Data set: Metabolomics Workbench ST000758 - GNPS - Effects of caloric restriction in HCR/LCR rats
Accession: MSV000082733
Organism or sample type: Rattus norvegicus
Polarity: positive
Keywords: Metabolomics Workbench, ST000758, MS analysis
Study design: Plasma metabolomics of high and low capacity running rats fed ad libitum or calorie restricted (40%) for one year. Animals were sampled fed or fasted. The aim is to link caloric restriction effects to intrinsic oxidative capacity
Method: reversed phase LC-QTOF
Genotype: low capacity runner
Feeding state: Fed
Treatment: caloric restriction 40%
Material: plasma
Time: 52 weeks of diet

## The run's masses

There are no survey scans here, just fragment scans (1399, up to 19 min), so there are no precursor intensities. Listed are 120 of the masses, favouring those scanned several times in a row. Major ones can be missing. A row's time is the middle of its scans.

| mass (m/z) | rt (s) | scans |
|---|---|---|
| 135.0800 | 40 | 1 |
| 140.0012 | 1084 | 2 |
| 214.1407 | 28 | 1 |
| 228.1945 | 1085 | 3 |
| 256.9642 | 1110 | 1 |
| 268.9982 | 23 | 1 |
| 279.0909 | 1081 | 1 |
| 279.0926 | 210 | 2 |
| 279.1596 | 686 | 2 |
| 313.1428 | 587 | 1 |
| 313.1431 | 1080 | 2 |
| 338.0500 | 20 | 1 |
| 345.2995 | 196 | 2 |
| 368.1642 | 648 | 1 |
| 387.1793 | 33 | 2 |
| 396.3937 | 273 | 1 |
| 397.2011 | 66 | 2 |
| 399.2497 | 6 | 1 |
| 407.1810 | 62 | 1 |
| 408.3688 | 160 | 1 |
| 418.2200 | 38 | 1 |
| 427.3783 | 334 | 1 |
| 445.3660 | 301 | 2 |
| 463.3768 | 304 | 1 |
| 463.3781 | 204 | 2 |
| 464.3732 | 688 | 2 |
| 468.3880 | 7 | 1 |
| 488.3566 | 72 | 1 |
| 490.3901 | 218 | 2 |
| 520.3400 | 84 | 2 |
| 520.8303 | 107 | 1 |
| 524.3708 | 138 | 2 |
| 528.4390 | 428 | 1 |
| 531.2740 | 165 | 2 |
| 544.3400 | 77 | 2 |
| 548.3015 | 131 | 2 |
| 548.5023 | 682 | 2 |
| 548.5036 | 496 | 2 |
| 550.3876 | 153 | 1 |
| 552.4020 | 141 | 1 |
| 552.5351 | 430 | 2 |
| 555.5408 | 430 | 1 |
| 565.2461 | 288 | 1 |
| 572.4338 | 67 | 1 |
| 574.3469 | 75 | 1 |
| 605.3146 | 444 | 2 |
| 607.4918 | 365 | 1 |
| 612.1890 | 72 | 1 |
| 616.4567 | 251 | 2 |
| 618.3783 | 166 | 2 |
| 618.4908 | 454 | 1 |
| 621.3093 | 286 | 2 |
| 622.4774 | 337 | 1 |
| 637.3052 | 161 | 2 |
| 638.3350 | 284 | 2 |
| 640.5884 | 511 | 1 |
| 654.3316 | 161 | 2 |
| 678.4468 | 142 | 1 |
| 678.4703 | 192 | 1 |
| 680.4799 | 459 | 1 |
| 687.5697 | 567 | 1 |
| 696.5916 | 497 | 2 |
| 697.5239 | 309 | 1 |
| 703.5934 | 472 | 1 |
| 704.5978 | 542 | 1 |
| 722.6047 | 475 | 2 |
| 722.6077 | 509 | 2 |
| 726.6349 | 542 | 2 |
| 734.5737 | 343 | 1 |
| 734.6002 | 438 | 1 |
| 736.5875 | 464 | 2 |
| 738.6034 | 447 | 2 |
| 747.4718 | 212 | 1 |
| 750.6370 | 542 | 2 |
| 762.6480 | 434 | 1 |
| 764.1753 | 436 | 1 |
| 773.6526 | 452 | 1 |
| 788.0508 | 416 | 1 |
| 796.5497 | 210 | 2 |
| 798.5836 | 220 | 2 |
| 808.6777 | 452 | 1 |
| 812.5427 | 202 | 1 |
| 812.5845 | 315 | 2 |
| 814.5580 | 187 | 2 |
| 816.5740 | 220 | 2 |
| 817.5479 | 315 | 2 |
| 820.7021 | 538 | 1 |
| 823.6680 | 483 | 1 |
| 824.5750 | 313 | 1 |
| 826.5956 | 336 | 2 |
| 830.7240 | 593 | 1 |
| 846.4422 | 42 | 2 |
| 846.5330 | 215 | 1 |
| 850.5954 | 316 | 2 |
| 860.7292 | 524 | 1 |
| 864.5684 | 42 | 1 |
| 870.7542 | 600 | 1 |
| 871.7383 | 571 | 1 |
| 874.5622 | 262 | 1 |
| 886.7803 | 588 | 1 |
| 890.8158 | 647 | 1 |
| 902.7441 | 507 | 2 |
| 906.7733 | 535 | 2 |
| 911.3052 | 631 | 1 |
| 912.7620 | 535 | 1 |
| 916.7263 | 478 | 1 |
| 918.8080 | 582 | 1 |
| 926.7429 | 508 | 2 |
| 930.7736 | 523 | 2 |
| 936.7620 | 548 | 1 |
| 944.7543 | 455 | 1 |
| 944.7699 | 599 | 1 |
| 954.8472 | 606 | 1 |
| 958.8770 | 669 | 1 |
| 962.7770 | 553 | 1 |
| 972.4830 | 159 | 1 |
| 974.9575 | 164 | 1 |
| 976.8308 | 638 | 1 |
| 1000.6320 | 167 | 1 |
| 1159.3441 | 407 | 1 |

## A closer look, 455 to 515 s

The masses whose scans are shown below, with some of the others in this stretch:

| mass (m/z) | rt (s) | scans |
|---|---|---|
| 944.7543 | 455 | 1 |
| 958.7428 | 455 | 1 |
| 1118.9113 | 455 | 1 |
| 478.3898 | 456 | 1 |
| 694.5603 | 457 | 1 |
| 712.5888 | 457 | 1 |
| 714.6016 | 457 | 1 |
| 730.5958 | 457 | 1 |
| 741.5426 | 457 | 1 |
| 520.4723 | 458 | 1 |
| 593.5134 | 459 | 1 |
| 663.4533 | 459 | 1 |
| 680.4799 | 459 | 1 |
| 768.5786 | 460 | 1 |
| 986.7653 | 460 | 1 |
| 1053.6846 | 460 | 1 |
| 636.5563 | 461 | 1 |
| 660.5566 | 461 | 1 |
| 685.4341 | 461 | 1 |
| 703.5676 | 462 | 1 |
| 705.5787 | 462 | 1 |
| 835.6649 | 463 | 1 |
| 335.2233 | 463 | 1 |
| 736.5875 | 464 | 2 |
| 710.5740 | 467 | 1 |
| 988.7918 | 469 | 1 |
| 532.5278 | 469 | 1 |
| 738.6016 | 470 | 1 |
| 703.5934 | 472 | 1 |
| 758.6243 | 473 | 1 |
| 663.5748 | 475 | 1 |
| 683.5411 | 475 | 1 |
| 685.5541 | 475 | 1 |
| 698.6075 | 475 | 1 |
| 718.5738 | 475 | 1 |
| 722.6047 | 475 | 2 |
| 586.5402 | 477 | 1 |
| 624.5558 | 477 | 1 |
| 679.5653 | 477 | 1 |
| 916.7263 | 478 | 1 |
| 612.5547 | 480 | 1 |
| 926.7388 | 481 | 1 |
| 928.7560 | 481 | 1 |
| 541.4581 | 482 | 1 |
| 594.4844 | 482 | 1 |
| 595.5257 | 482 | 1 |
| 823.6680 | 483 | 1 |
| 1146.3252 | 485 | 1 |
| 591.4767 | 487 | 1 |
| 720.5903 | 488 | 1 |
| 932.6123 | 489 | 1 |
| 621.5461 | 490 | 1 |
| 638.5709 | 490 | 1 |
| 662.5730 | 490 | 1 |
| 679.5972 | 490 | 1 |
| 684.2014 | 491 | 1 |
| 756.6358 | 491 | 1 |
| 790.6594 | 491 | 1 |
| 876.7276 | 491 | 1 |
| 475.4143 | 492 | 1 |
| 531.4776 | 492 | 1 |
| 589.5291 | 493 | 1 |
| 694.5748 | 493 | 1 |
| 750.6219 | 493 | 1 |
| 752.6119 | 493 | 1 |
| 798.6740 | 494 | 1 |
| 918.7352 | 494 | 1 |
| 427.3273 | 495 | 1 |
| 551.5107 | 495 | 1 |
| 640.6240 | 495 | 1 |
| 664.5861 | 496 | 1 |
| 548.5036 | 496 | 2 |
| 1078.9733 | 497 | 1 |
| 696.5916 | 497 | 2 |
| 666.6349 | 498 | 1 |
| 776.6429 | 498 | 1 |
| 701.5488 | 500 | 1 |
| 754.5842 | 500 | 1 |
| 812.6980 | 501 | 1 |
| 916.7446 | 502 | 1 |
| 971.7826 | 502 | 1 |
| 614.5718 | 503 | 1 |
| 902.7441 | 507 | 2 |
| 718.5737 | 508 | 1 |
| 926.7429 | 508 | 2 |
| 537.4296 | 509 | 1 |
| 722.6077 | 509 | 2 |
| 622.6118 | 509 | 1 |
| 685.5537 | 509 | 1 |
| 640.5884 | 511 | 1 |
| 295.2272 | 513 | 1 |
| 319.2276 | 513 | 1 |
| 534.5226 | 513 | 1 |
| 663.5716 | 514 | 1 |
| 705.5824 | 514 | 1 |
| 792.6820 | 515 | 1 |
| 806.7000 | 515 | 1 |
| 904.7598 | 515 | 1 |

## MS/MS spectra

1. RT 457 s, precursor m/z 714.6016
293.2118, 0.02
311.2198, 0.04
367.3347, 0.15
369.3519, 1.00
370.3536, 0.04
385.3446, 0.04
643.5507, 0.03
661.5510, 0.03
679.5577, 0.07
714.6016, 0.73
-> A weak lead: CE 18:2;O3, C45H76O5, [M+NH4]+.
Fragment ions:
  367.3347 C27H43+
  369.3519 C27H45+
  714.6016 C45H80NO5+ precursor

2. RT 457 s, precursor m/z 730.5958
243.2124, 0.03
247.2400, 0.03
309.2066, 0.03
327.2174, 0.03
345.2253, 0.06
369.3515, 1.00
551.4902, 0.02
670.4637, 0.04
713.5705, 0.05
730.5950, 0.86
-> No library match. Tentative formulas, best first: C43H81NNaO6+ 0.10.

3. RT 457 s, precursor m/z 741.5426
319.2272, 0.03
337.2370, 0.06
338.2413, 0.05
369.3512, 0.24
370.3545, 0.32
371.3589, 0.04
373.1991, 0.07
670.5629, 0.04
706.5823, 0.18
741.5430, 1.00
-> Comes out with scan 1, and together they fit one molecule, C45H76O5, as [M+NH4]+ there and [M+2Na-H]+ here. From this scan alone: Ion formula C47H74NaO5+; adduct and structure open. Another ion of the same compound would help confirm this.

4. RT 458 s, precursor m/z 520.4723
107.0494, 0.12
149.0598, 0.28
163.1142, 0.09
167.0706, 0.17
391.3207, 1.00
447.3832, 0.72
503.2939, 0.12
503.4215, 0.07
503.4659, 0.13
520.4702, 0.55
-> [M+NH4]+ of C33H58O3; a weak lead is hexadecyl 3-(3,5-ditert-butyl-4-hydroxyphenyl)propanoate, CCCCCCCCCCCCCCCCOC(=O)CCc1cc(C(C)(C)C)c(O)c(C(C)(C)C)c1 or something close to it.
Fragment ions:
  107.0494 C7H7O+
  149.0598 C9H9O2+
  167.0706 C9H11O3+
  391.3207 C25H43O3+
  447.3832 C29H51O3+ (C4H11N lost)
  520.4702 C33H62NO3+ precursor

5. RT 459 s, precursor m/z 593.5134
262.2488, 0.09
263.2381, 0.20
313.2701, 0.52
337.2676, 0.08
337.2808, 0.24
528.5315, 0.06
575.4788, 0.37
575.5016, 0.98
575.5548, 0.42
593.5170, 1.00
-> Best ion formula, uncertain: C37H69O5+. This scan alone may not settle the call.

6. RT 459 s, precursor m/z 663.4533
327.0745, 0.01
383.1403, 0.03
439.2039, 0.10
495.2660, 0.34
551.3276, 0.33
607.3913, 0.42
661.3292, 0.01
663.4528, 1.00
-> Putatively Tris(2,4-di-tert-butylphenyl)phosphate (C42H63O4P, [M+H]+): c1(OP(=O)(Oc2ccc(C(C)(C)C)cc2C(C)(C)C)Oc2ccc(C(C)(C)C)cc2C(C)(C)C)ccc(C(C)(C)C)cc1C(C)(C)C. Belongs to Organic acids and derivatives / Organic phosphoric acids and derivatives.
Fragment ions:
  383.1403 C22H24O4P+
  439.2039 C26H32O4P+
  495.2660 C30H40O4P+
  551.3276 C34H48O4P+
  607.3913 C38H56O4P+ (C4H8 lost)
  663.4528 C42H64O4P+ precursor

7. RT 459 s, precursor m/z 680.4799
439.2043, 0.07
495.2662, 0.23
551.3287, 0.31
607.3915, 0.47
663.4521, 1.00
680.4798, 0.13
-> Elutes with scan 6, and the two masses fit one molecule, C42H63O4P, as [M+H]+ there and [M+NH4]+ here. Likely Tris(2,4-di-tert-butylphenyl)phosphate, CC(C)(C)c1ccc(OP(=O)(Oc2ccc(C(C)(C)C)cc2C(C)(C)C)Oc2ccc(C(C)(C)C)cc2C(C)(C)C)c(C(C)(C)C)c1 or a close isomer (C42H63O4P, [M+NH4]+). Likely class: Organic phosphoric acids and derivatives.
Candidates for C42H63O4P [M+NH4]+, with the chance of each:
  Tris(2,4-di-tert-butylphenyl)phosphate, CC(C)(C)c1ccc(OP(=O)(Oc2ccc(C(C)(C)C)cc2C(C)(C)C)Oc2ccc(C(C)(C)C)cc2C(C)(C)C)c(C(C)(C)C)c1, p=0.36
  tris(3,5-ditert-butylphenyl) phosphate, CC(C)(C)c1cc(OP(=O)(Oc2cc(C(C)(C)C)cc(C(C)(C)C)c2)Oc2cc(C(C)(C)C)cc(C(C)(C)C)c2)cc(C(C)(C)C)c1, p=0.04
  other, p=0.60
Fragment ions:
  439.2043 C26H32O4P+
  495.2662 C30H40O4P+
  551.3287 C34H48O4P+
  607.3915 C38H56O4P+ (C4H11N lost)
  663.4521 C42H64O4P+ (NH3 lost)
  680.4798 C42H67NO4P+ precursor

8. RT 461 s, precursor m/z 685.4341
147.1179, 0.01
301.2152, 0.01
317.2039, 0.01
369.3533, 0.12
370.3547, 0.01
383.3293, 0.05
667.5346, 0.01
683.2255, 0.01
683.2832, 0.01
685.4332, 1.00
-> Comes out with scan 6, and together they fit one molecule, C42H63O4P, as [M+H]+ there and [M+Na]+ here. The ion is then C42H63NaO4P+.
Fragment ions:
  147.1179 C11H15+
  369.3533 C27H45+
  685.4332 C42H63NaO4P+ precursor

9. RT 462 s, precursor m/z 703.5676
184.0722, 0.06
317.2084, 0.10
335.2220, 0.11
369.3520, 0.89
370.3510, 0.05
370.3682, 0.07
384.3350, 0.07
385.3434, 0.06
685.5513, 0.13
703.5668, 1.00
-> Best ion formula, uncertain: C47H75O4+. Likely class: Steroids and steroid derivatives. This scan alone may not settle the call.
Fragment ions:
  335.2220 C20H31O4+
  369.3520 C27H45+
  703.5668 C47H75O4+ precursor

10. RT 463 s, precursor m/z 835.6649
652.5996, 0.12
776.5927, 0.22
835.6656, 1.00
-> [M+Na]+ of SM 42:2;O2, C47H93N2O6P.
Fragment ions:
  776.5927 C44H84NNaO6P+ (C3H9N lost)
  835.6656 C47H93N2NaO6P+ precursor

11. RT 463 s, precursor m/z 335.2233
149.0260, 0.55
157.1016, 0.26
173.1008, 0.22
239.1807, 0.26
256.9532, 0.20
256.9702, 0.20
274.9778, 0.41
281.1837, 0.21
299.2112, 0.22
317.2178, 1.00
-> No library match. No formula scored well. Fragments with one fitting formula: 157.1016 C12H13+.

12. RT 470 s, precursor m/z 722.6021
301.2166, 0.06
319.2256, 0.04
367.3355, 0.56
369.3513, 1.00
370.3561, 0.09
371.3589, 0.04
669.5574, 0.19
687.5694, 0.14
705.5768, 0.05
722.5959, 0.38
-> Probably CE 20:4;O2, C47H76O4, as [M+NH4]+.
Fragment ions:
  301.2166 C20H29O2+
  319.2256 C20H31O3+
  367.3355 C27H43+
  369.3513 C27H45+
  687.5694 C47H75O3+ (H2O + NH3 lost)

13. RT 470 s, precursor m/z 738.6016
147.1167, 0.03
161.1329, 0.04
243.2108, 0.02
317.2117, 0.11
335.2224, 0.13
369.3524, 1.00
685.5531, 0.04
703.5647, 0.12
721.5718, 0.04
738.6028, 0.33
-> [M+NH4]+ of C47H76O5; a weak lead is CCCCCC(O)C=CC1C(O)CC(=O)C1CC=CCCCC(=O)OC1CCC2(C)C(=CCC3C2CCC2(C)C(C(C)CCCC(C)C)CCC32)C1 or something close to it. Likely class: Steroids and steroid derivatives.
Candidates for C47H76O5 [M+NH4]+, with the chance of each:
  CCCCCC(O)C=CC1C(O)CC(=O)C1CC=CCCCC(=O)OC1CCC2(C)C(=CCC3C2CCC2(C)C(C(C)CCCC(C)C)CCC32)C1, p=0.30
  other, p=0.70
Fragment ions:
  317.2117 C20H29O3+
  335.2224 C20H31O4+
  369.3524 C27H45+
  703.5647 C47H75O4+ (H2O + NH3 lost)
  738.6028 C47H80NO5+ precursor

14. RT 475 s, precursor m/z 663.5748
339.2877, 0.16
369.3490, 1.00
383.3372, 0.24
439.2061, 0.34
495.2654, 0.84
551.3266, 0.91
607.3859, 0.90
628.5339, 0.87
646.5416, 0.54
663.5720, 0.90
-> Best ion formula, uncertain: C41H76NO5+. What was isolated is the M+1 isotope of that ion.

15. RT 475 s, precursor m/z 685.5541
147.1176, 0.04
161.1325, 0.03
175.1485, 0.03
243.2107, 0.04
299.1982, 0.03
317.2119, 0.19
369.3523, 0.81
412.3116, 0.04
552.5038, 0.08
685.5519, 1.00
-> Elutes with scan 13, and together they fit one molecule, C47H76O5, as [M+NH4]+ there and [M+H-2H2O]+ here. So this ion is probably C47H73O3+.
Candidates, with the chance of each:
  CCCCCC(O)C=CC1C(=O)C=CC1CC=CCCCC(=O)OC1CCC2(C)C(=CCC3C2CCC2(C)C(C(C)CCCC(C)C)CCC32)C1 as [M+H-H2O]+, p=0.12
  CCCCCC=CC=C1C(=O)C=CC1CC=CCCCC(=O)OC1CCC2(C)C(=CCC3C2CCC2(C)C(C(C)CCCC(C)C)CCC32)C1 as [M+H]+ (in silico), p=0.05
  CCCCCC(O)C=CC1C(O)CC(=O)C1CC=CCCCC(=O)OC1CCC2(C)C(=CCC3C2CCC2(C)C(C(C)CCCC(C)C)CCC32)C1 as [M+H-2H2O]+, p=0.05
  other, p=0.78
Fragment ions:
  147.1176 C11H15+
  243.2107 C18H27+
  317.2119 C20H29O3+
  369.3523 C27H45+
  685.5519 C47H73O3+ precursor

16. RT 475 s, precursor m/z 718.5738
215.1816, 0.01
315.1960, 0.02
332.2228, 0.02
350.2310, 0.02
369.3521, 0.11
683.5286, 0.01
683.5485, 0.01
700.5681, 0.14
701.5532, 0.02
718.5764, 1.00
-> Best ion formula, uncertain: C47H76NO4+. This scan alone may not settle the call.
Fragment ions:
  315.1960 C20H27O3+
  332.2228 C20H30NO3+
  369.3521 C27H45+
  700.5681 C47H74NO3+ (H2O lost)
  701.5532 C47H73O4+ (NH3 lost)
  718.5764 C47H76NO4+ precursor

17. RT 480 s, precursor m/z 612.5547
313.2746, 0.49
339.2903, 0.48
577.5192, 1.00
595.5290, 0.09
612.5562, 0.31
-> Level 3: DG 16:0_18:1 | C37H70O5 | [M+NH4]+. Chain lengths come from the fragments; sn-positions and double-bond positions are open.
Fragment ions:
  313.2746 C19H37O3+
  339.2903 C21H39O3+
  577.5192 C37H69O4+ (H2O + NH3 lost)
  595.5290 C37H71O5+ (NH3 lost)
  612.5562 C37H74NO5+ precursor

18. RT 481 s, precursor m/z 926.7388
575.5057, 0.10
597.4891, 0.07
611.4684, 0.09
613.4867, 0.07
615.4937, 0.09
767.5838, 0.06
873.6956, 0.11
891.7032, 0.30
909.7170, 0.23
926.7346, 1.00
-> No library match. No formula scored well. Precursor loses NH3 to 909.7170, H2O + NH3 to 891.7032.

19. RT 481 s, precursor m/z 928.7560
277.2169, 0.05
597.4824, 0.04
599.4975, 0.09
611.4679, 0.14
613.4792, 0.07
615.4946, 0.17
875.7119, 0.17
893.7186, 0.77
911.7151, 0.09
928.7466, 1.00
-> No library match. No formula scored well. Precursor loses H2O + NH3 to 893.7186.

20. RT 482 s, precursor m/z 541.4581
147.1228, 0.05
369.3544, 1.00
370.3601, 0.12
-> Best ion formula, uncertain: C36H61O3+. This scan alone may not settle the call.
Candidates for C36H60O3 [M+H]+, with the chance of each:
  CC(C)CCCC(C)C1CCC2C3CC=C4CC(OC(=O)CCCCCCCC=O)CCC4(C)C3CCC12C, p=0.24
  CC(=O)CCCCCCC(=O)OC1CCC2(C)C(=CCC3C2CCC2(C)C(C(C)CCCC(C)C)CCC32)C1, p=0.08
  other, p=0.68
Fragment ions:
  369.3544 C27H45+

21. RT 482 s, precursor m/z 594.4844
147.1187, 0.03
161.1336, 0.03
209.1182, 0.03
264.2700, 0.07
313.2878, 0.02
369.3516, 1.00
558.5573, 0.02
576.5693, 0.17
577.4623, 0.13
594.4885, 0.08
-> C39H64NO3+; most likely C39H60O3 as [M+NH4]+. No structure assigned. This scan alone may not settle the call.
Candidates for C39H60O3 [M+NH4]+, with the chance of each:
  CC(C)CCCC(C)C1CCC2C3CC=C4CC(OC(=O)CCCCCOc5ccccc5)CCC4(C)C3CCC12C, p=0.15
  CCCCCOc1ccc(C(=O)OC2CCC3(C)C(=CCC4C3CCC3(C)C(C(C)CCCC(C)C)CCC43)C2)cc1, p=0.14
  CCCCCCCCC1CCC2C3CC=C4CC(OC(=O)Oc5ccc(CCCCC)cc5)CCC4(C)C3CCC12C, p=0.10
  other, p=0.61
Fragment ions:
  264.2700 C18H34N+
  369.3516 C27H45+
  577.4623 C39H61O3+ (NH3 lost)
  594.4885 C39H64NO3+ precursor

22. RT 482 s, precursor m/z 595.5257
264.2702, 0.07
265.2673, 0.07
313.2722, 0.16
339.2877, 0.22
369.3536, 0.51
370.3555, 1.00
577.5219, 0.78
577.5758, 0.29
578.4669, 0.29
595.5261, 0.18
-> Comes out with scan 17, and the two masses fit one molecule, C37H70O5, as [M+NH4]+ there and [M+H]+ here. So this ion is probably C37H71O5+.

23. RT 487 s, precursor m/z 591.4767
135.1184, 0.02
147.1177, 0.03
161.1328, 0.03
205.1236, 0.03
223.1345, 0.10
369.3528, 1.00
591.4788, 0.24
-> [M+H]+ of C40H62O3; a weak lead is Cc1ccc(OCCCCCC(=O)OC2CCC3(C)C(=CCC4C3CCC3(C)C(C(C)CCCC(C)C)CCC43)C2)cc1 or something close to it. Likely class: Steroids and steroid derivatives.
Candidates for C40H62O3 [M+H]+, with the chance of each:
  Cc1ccc(OCCCCCC(=O)OC2CCC3(C)C(=CCC4C3CCC3(C)C(C(C)CCCC(C)C)CCC43)C2)cc1, p=0.23
  CCCCCCOc1ccc(C(=O)OC2CCC3(C)C(=CCC4C3CCC3(C)C(C(C)CCCC(C)C)CCC43)C2)cc1, p=0.20
  CCCCCCCCC1CCC2C3CC=C4CC(OC(=O)Oc5ccc(CCCCCC)cc5)CCC4(C)C3CCC12C, p=0.08
  CCCCCCOc1ccccc1C(=O)OC1CCC2(C)C(=CCC3C2CCC2(C)C(C(C)CCCC(C)C)CCC32)C1, p=0.05
  other, p=0.44
Fragment ions:
  223.1345 C13H19O3+
  369.3528 C27H45+
  591.4788 C40H63O3+ precursor

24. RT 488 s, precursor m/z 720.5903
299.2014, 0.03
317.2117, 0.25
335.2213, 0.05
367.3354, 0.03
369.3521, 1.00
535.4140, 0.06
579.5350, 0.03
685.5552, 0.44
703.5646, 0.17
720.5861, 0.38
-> [M+NH4]+ of C47H74O4; best candidate, uncertain: CCCCCC(O)C=CC1C(=O)C=CC1CC=CCCCC(=O)OC1CCC2(C)C(=CCC3C2CCC2(C)C(C(C)CCCC(C)C)CCC32)C1. Likely class: Steroids and steroid derivatives.
Candidates for C47H74O4 [M+NH4]+, with the chance of each:
  CCCCCC(O)C=CC1C(=O)C=CC1CC=CCCCC(=O)OC1CCC2(C)C(=CCC3C2CCC2(C)C(C(C)CCCC(C)C)CCC32)C1, p=0.60
  other, p=0.40
Fragment ions:
  317.2117 C20H29O3+
  335.2213 C20H31O4+
  369.3521 C27H45+
  535.4140 C36H55O3+
  685.5552 C47H73O3+ (H2O + NH3 lost)
  703.5646 C47H75O4+ (NH3 lost)
  720.5861 C47H78NO4+ precursor

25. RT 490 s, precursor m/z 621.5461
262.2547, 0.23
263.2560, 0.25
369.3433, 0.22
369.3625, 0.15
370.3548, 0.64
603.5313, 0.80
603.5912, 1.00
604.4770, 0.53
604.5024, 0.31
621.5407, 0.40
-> Ion formula C39H73O5+; adduct and structure open. Another ion of the same compound would help confirm this. Some main peaks are unassigned, so the spectrum may be mixed.

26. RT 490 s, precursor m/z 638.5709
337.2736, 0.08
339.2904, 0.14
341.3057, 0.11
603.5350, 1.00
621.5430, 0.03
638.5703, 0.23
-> C39H76NO5+; most likely C39H72O5 as [M+NH4]+. No structure assigned.
Fragment ions:
  337.2736 C21H37O3+
  339.2904 C21H39O3+
  341.3057 C21H41O3+
  603.5350 C39H71O4+ (H2O + NH3 lost)
  638.5703 C39H76NO5+ precursor

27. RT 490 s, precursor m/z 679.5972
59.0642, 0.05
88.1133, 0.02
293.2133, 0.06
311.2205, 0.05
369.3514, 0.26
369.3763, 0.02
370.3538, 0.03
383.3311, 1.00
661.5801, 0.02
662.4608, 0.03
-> Ion formula C41H79N2O5+; adduct and structure open. Another ion of the same compound would help confirm this.

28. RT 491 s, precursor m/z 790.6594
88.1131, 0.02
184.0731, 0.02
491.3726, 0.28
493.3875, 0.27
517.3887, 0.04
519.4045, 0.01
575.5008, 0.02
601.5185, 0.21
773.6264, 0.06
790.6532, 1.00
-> Best ion formula, uncertain: C48H88NO7+.
Fragment ions:
  491.3726 C30H51O5+
  493.3875 C30H53O5+
  517.3887 C32H53O5+
  519.4045 C32H55O5+
  601.5185 C39H69O4+
  773.6264 C48H85O7+ (NH3 lost)
  790.6532 C48H88NO7+ precursor

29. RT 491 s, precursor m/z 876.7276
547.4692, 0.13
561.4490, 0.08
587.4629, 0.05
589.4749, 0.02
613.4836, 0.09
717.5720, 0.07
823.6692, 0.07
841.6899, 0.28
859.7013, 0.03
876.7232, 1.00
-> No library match. No formula scored well. Precursor loses NH3 to 859.7013, H2O + NH3 to 841.6899.

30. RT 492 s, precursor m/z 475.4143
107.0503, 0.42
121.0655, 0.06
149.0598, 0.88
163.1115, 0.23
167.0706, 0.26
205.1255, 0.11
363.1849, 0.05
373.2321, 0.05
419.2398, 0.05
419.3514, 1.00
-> [M+H]+ of C31H54O3; a weak lead is octadecyl 3-(3-tert-butyl-4-hydroxyphenyl)propanoate, CCCCCCCCCCCCCCCCCCOC(=O)CCc1ccc(O)c(C(C)(C)C)c1 or something close to it. Likely class: Fatty Acyls.
Fragment ions:
  107.0503 C7H7O+
  121.0655 C8H9O+
  149.0598 C9H9O2+
  163.1115 C11H15O+
  167.0706 C9H11O3+
  419.3514 C27H47O3+ (C4H8 lost)

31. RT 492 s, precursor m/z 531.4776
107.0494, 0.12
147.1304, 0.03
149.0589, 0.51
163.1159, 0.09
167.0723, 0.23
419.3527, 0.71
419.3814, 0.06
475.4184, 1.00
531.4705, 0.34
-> Likely Irganox 1076, CCCCCCCCCCCCCCCCCCOC(=O)CCc1cc(C(C)(C)C)c(O)c(C(C)(C)C)c1 or a close isomer (C35H62O3, [M+H]+). Likely class: Fatty Acyls.
Fragment ions:
  107.0494 C7H7O+
  419.3527 C27H47O3+
  475.4184 C31H55O3+ (C4H8 lost)

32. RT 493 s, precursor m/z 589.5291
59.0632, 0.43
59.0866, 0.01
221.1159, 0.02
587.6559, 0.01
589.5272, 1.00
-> Ion formula C37H69N2O3+; adduct and structure open. Another ion of the same compound would help confirm this.

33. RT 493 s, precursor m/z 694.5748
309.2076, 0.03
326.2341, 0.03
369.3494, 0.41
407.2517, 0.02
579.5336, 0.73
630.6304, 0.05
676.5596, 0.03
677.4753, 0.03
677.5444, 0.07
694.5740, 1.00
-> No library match. Tentative formulas, best first: C40H76N3O6+ 0.13.

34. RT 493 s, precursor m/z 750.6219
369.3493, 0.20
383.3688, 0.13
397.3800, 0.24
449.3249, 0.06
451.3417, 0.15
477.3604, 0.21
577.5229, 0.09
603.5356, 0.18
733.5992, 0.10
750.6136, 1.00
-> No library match. No formula scored well. Precursor loses NH3 to 733.5992.

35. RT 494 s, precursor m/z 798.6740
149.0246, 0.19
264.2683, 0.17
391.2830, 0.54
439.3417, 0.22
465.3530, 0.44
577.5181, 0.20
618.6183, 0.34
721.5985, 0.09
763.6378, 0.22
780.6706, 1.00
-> Best ion formula, uncertain: C47H93NO6P+. Another ion of the same compound would help confirm this.

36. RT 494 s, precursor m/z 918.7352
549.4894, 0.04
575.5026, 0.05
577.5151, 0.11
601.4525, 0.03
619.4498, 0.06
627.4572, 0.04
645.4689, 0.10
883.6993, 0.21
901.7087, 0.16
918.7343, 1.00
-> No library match. No formula scored well. Precursor loses NH3 to 901.7087, H2O + NH3 to 883.6993.

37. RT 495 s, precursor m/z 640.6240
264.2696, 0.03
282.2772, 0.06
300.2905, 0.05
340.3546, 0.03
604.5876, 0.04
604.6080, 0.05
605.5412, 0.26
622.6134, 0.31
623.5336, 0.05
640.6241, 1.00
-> Ion formula C40H82NO4+; adduct and structure open. This scan alone may not settle the call.

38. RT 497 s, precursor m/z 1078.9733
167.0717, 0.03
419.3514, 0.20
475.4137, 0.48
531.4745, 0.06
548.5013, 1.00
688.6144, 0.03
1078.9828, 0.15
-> Elutes with scan 31, and the two masses fit one molecule, C35H62O3, as [M+H]+ there and [2M+NH4]+ here. That would make the ion C70H128NO6+.

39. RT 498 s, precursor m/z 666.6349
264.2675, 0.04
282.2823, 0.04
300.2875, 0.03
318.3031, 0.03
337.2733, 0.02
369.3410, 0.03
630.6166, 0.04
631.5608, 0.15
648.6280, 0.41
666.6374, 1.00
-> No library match. No formula scored well. Precursor loses H2O to 648.6280, 2 H2O to 630.6166.

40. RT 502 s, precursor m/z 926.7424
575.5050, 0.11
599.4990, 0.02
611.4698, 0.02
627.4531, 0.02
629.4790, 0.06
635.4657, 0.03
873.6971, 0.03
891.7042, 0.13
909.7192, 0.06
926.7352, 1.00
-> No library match. No formula scored well. Precursor loses NH3 to 909.7192, H2O + NH3 to 891.7042.

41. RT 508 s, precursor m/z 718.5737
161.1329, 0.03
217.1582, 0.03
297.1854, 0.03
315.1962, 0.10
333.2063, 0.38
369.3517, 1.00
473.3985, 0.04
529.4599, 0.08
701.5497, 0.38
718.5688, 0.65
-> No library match. Tentative formulas, best first: C40H81NO7P+ 0.55; C42H76N3O6+ 0.39. If right, neutral C40H80NO7P, [M+H]+. Under C40H81NO7P+: assigned ions: 701.5497 C40H78O7P+, 369.3517 C27H45+, 333.2063 C20H29O4+, 315.1962 C20H27O3+. Precursor loses NH3 to 701.5497.

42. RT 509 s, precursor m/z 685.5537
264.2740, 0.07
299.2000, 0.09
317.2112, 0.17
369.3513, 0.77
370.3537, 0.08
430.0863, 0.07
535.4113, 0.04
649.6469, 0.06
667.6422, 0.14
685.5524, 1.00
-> [M+Na]+ of C45H74O3; a weak lead is CCCc1oc(CCCCCCCCC(=O)OC2CCC3(C)C(=CCC4C3CCC3(C)C(C(C)CCCC(C)C)CCC43)C2)c(C)c1C or something close to it. Likely class: Steroids and steroid derivatives. Another ion of the same compound would help confirm this.
Fragment ions:
  535.4113 C34H56NaO3+
  685.5524 C45H74NaO3+ precursor

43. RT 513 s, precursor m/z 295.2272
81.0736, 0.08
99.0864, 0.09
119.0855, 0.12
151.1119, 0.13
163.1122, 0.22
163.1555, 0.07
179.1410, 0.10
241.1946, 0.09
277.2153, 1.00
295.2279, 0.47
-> Ion formula C18H31O3+; adduct and structure open.
Fragment ions:
  119.0855 C9H11+
  151.1119 C10H15O+
  163.1122 C11H15O+
  241.1946 C18H25+ (3 H2O lost)
  277.2153 C18H29O2+ (H2O lost)
  295.2279 C18H31O3+ precursor

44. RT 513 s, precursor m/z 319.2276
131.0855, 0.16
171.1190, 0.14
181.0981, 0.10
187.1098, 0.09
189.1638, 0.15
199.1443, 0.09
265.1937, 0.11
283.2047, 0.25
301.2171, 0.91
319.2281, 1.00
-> Ion formula C20H31O3+; adduct and structure open. This scan alone may not settle the call.
Fragment ions:
  131.0855 C10H11+
  189.1638 C14H21+
  283.2047 C20H27O+ (2 H2O lost)
  301.2171 C20H29O2+ (H2O lost)
  319.2281 C20H31O3+ precursor

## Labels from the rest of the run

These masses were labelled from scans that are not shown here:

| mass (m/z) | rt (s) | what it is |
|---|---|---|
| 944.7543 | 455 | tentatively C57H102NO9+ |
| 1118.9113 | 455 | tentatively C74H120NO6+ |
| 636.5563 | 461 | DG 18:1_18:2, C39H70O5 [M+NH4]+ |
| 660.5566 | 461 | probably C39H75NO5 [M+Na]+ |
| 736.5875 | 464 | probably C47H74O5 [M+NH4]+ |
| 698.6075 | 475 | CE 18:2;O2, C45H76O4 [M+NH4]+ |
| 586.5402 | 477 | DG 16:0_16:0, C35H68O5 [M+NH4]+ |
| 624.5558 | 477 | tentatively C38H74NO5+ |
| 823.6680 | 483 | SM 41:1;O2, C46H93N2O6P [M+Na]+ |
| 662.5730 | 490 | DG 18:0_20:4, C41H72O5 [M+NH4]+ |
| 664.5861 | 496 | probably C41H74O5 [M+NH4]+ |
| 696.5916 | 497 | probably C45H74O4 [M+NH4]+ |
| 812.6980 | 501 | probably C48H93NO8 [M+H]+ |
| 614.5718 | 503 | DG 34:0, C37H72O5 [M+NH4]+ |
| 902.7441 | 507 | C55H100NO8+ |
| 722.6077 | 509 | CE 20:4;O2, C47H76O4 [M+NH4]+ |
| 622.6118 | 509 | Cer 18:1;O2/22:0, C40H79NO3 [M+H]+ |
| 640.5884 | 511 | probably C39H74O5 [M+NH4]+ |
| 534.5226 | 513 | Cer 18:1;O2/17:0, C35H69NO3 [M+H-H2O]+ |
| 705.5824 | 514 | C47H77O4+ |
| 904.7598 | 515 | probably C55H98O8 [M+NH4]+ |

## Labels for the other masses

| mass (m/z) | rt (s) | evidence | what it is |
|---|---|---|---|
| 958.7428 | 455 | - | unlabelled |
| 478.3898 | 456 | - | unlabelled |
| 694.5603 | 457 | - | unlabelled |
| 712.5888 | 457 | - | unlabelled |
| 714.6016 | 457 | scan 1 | tentatively CE 18:2;O3, C45H76O5 [M+NH4]+ |
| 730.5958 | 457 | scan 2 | unlabelled |
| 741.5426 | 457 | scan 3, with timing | probably C47H74NaO5+, though it may just be [M+2Na-H]+ of the molecule that gives 714.6016 (tentatively CE 18:2;O3) |
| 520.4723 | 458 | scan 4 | tentatively hexadecyl 3-(3,5-ditert-butyl-4-hydroxyphenyl)propanoate or an isomer, C33H58O3 [M+NH4]+, usually a lab contaminant |
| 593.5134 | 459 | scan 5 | tentatively C37H69O5+ |
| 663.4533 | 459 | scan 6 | putatively Tris(2,4-di-tert-butylphenyl)phosphate, C42H63O4P [M+H]+, usually a lab contaminant |
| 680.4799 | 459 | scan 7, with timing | probably [M+NH4]+ of the molecule that gives 663.4533 (putatively Tris(2,4-di-tert-butylphenyl)phosphate), usually a lab contaminant |
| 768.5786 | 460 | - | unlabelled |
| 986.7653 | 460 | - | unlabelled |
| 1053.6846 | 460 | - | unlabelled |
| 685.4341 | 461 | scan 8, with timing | probably [M+Na]+ of the molecule that gives 663.4533 (putatively Tris(2,4-di-tert-butylphenyl)phosphate), usually a lab contaminant |
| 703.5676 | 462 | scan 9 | tentatively C47H75O4+ |
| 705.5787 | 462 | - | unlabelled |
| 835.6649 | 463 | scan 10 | SM 42:2;O2, C47H93N2O6P [M+Na]+ |
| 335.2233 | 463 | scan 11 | unlabelled |
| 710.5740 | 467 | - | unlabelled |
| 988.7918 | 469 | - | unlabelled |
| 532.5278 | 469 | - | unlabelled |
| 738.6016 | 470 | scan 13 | tentatively CCCCCC(O)C=CC1C(O)CC(=O)C1CC=CCCCC(=O)OC1CCC2(C)C(=CCC3C2CCC2(C)C(C(C)CCCC(C)C)CCC32)C1 or an isomer, C47H76O5 [M+NH4]+ |
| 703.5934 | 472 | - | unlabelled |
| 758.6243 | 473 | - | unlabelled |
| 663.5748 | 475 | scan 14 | perhaps an isotope peak of C41H76NO5+ |
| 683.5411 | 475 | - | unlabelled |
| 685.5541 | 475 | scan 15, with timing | probably [M+H-2H2O]+ of the molecule that gives 738.6016 (C47H76O5) |
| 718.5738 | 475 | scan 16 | tentatively C47H76NO4+ |
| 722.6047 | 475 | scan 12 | likely CE 20:4;O2, C47H76O4 [M+NH4]+ |
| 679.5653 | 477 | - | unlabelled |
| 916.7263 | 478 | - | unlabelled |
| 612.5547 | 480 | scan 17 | DG 16:0_18:1, C37H70O5 [M+NH4]+ |
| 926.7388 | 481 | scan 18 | unlabelled |
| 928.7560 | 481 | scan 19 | unlabelled |
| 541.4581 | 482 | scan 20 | tentatively C36H61O3+ |
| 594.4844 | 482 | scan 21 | probably C39H60O3 [M+NH4]+ |
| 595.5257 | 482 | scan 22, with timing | probably [M+H]+ of the molecule that gives 612.5547 (DG 16:0_18:1) |
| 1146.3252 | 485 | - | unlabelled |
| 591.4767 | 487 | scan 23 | tentatively Cc1ccc(OCCCCCC(=O)OC2CCC3(C)C(=CCC4C3CCC3(C)C(C(C)CCCC(C)C)CCC43)C2)cc1 or an isomer, C40H62O3 [M+H]+ |
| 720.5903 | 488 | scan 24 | tentatively CCCCCC(O)C=CC1C(=O)C=CC1CC=CCCCC(=O)OC1CCC2(C)C(=CCC3C2CCC2(C)C(C(C)CCCC(C)C)CCC32)C1, C47H74O4 [M+NH4]+ |
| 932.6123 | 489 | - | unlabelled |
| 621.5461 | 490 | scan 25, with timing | probably [M+H]+ of the molecule that gives 638.5709 (C39H72O5) |
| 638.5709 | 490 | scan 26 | probably C39H72O5 [M+NH4]+ |
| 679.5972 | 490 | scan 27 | probably C41H79N2O5+ |
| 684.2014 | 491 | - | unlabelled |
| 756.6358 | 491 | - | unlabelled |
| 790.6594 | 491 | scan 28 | tentatively C48H88NO7+ |
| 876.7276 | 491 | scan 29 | unlabelled |
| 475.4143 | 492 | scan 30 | tentatively octadecyl 3-(3-tert-butyl-4-hydroxyphenyl)propanoate or an isomer, C31H54O3 [M+H]+, usually a lab contaminant |
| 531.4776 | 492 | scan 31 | likely Irganox 1076 or an isomer, C35H62O3 [M+H]+, usually a lab contaminant |
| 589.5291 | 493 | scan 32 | probably C37H69N2O3+ |
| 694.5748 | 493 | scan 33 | unlabelled |
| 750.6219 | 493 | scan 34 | unlabelled |
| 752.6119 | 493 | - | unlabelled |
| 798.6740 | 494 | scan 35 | tentatively C47H93NO6P+ |
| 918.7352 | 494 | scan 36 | unlabelled |
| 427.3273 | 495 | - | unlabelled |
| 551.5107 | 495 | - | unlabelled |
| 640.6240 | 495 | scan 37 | probably C40H82NO4+ |
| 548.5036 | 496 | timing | probably [M+NH4]+ of the molecule that gives 531.4776 (likely Irganox 1076 or an isomer), usually a lab contaminant |
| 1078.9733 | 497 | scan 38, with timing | probably [2M+NH4]+ of the molecule that gives 531.4776 (likely Irganox 1076 or an isomer), usually a lab contaminant |
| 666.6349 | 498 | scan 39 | unlabelled |
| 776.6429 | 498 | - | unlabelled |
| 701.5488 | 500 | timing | probably [M+Na]+ of the molecule that gives 696.5916 (C45H74O4) |
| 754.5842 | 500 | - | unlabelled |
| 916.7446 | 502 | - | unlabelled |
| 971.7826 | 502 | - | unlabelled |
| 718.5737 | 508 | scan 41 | unlabelled |
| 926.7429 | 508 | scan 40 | unlabelled |
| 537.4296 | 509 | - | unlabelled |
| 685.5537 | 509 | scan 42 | tentatively CCCc1oc(CCCCCCCCC(=O)OC2CCC3(C)C(=CCC4C3CCC3(C)C(C(C)CCCC(C)C)CCC43)C2)c(C)c1C or an isomer, C45H74O3 [M+Na]+ |
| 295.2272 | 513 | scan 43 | C18H31O3+ |
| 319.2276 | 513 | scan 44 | probably C20H31O3+ |
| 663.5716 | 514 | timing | probably [M+H]+ of the molecule that gives 685.5537 (C45H74O3) |
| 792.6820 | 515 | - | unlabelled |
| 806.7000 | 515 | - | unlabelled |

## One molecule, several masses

- At 459 s, 3 masses probably come from one molecule, putatively Tris(2,4-di-tert-butylphenyl)phosphate (C42H63O4P), usually a lab contaminant: 663.4533 [M+H]+, 685.4341 [M+Na]+ and 680.4799 [M+NH4]+.
- At 470 s, 2 masses probably come from one molecule, tentatively CCCCCC(O)C=CC1C(O)CC(=O)C1CC=CCCCC(=O)OC1CCC2(C)C(=CCC3C2CCC2(C)C(C(C)CCCC(C)C)CCC32)C1 or an isomer (C47H76O5): 738.6016 [M+NH4]+ and 685.5541 [M+H-2H2O]+.
- At 480 s, 2 masses probably come from one molecule, DG 16:0_18:1 (C37H70O5): 612.5547 [M+NH4]+ and 595.5257 [M+H]+.
- At 490 s, 2 masses probably come from one molecule, C39H72O5: 638.5709 [M+NH4]+ and 621.5461 [M+H]+.
- At 492 s, 3 masses probably come from one molecule, likely Irganox 1076 or an isomer (C35H62O3), usually a lab contaminant: 531.4776 [M+H]+, 548.5036 [M+NH4]+ and 1078.9733 [2M+NH4]+.
- At 497 s, 2 masses probably come from one molecule, C45H74O4: 696.5916 [M+NH4]+ and 701.5488 [M+Na]+.
- At 509 s, 2 masses probably come from one molecule, tentatively CCCc1oc(CCCCCCCCC(=O)OC2CCC3(C)C(=CCC4C3CCC3(C)C(C(C)CCCC(C)C)CCC43)C2)c(C)c1C or an isomer (C45H74O3): 685.5537 [M+Na]+ and 663.5716 [M+H]+.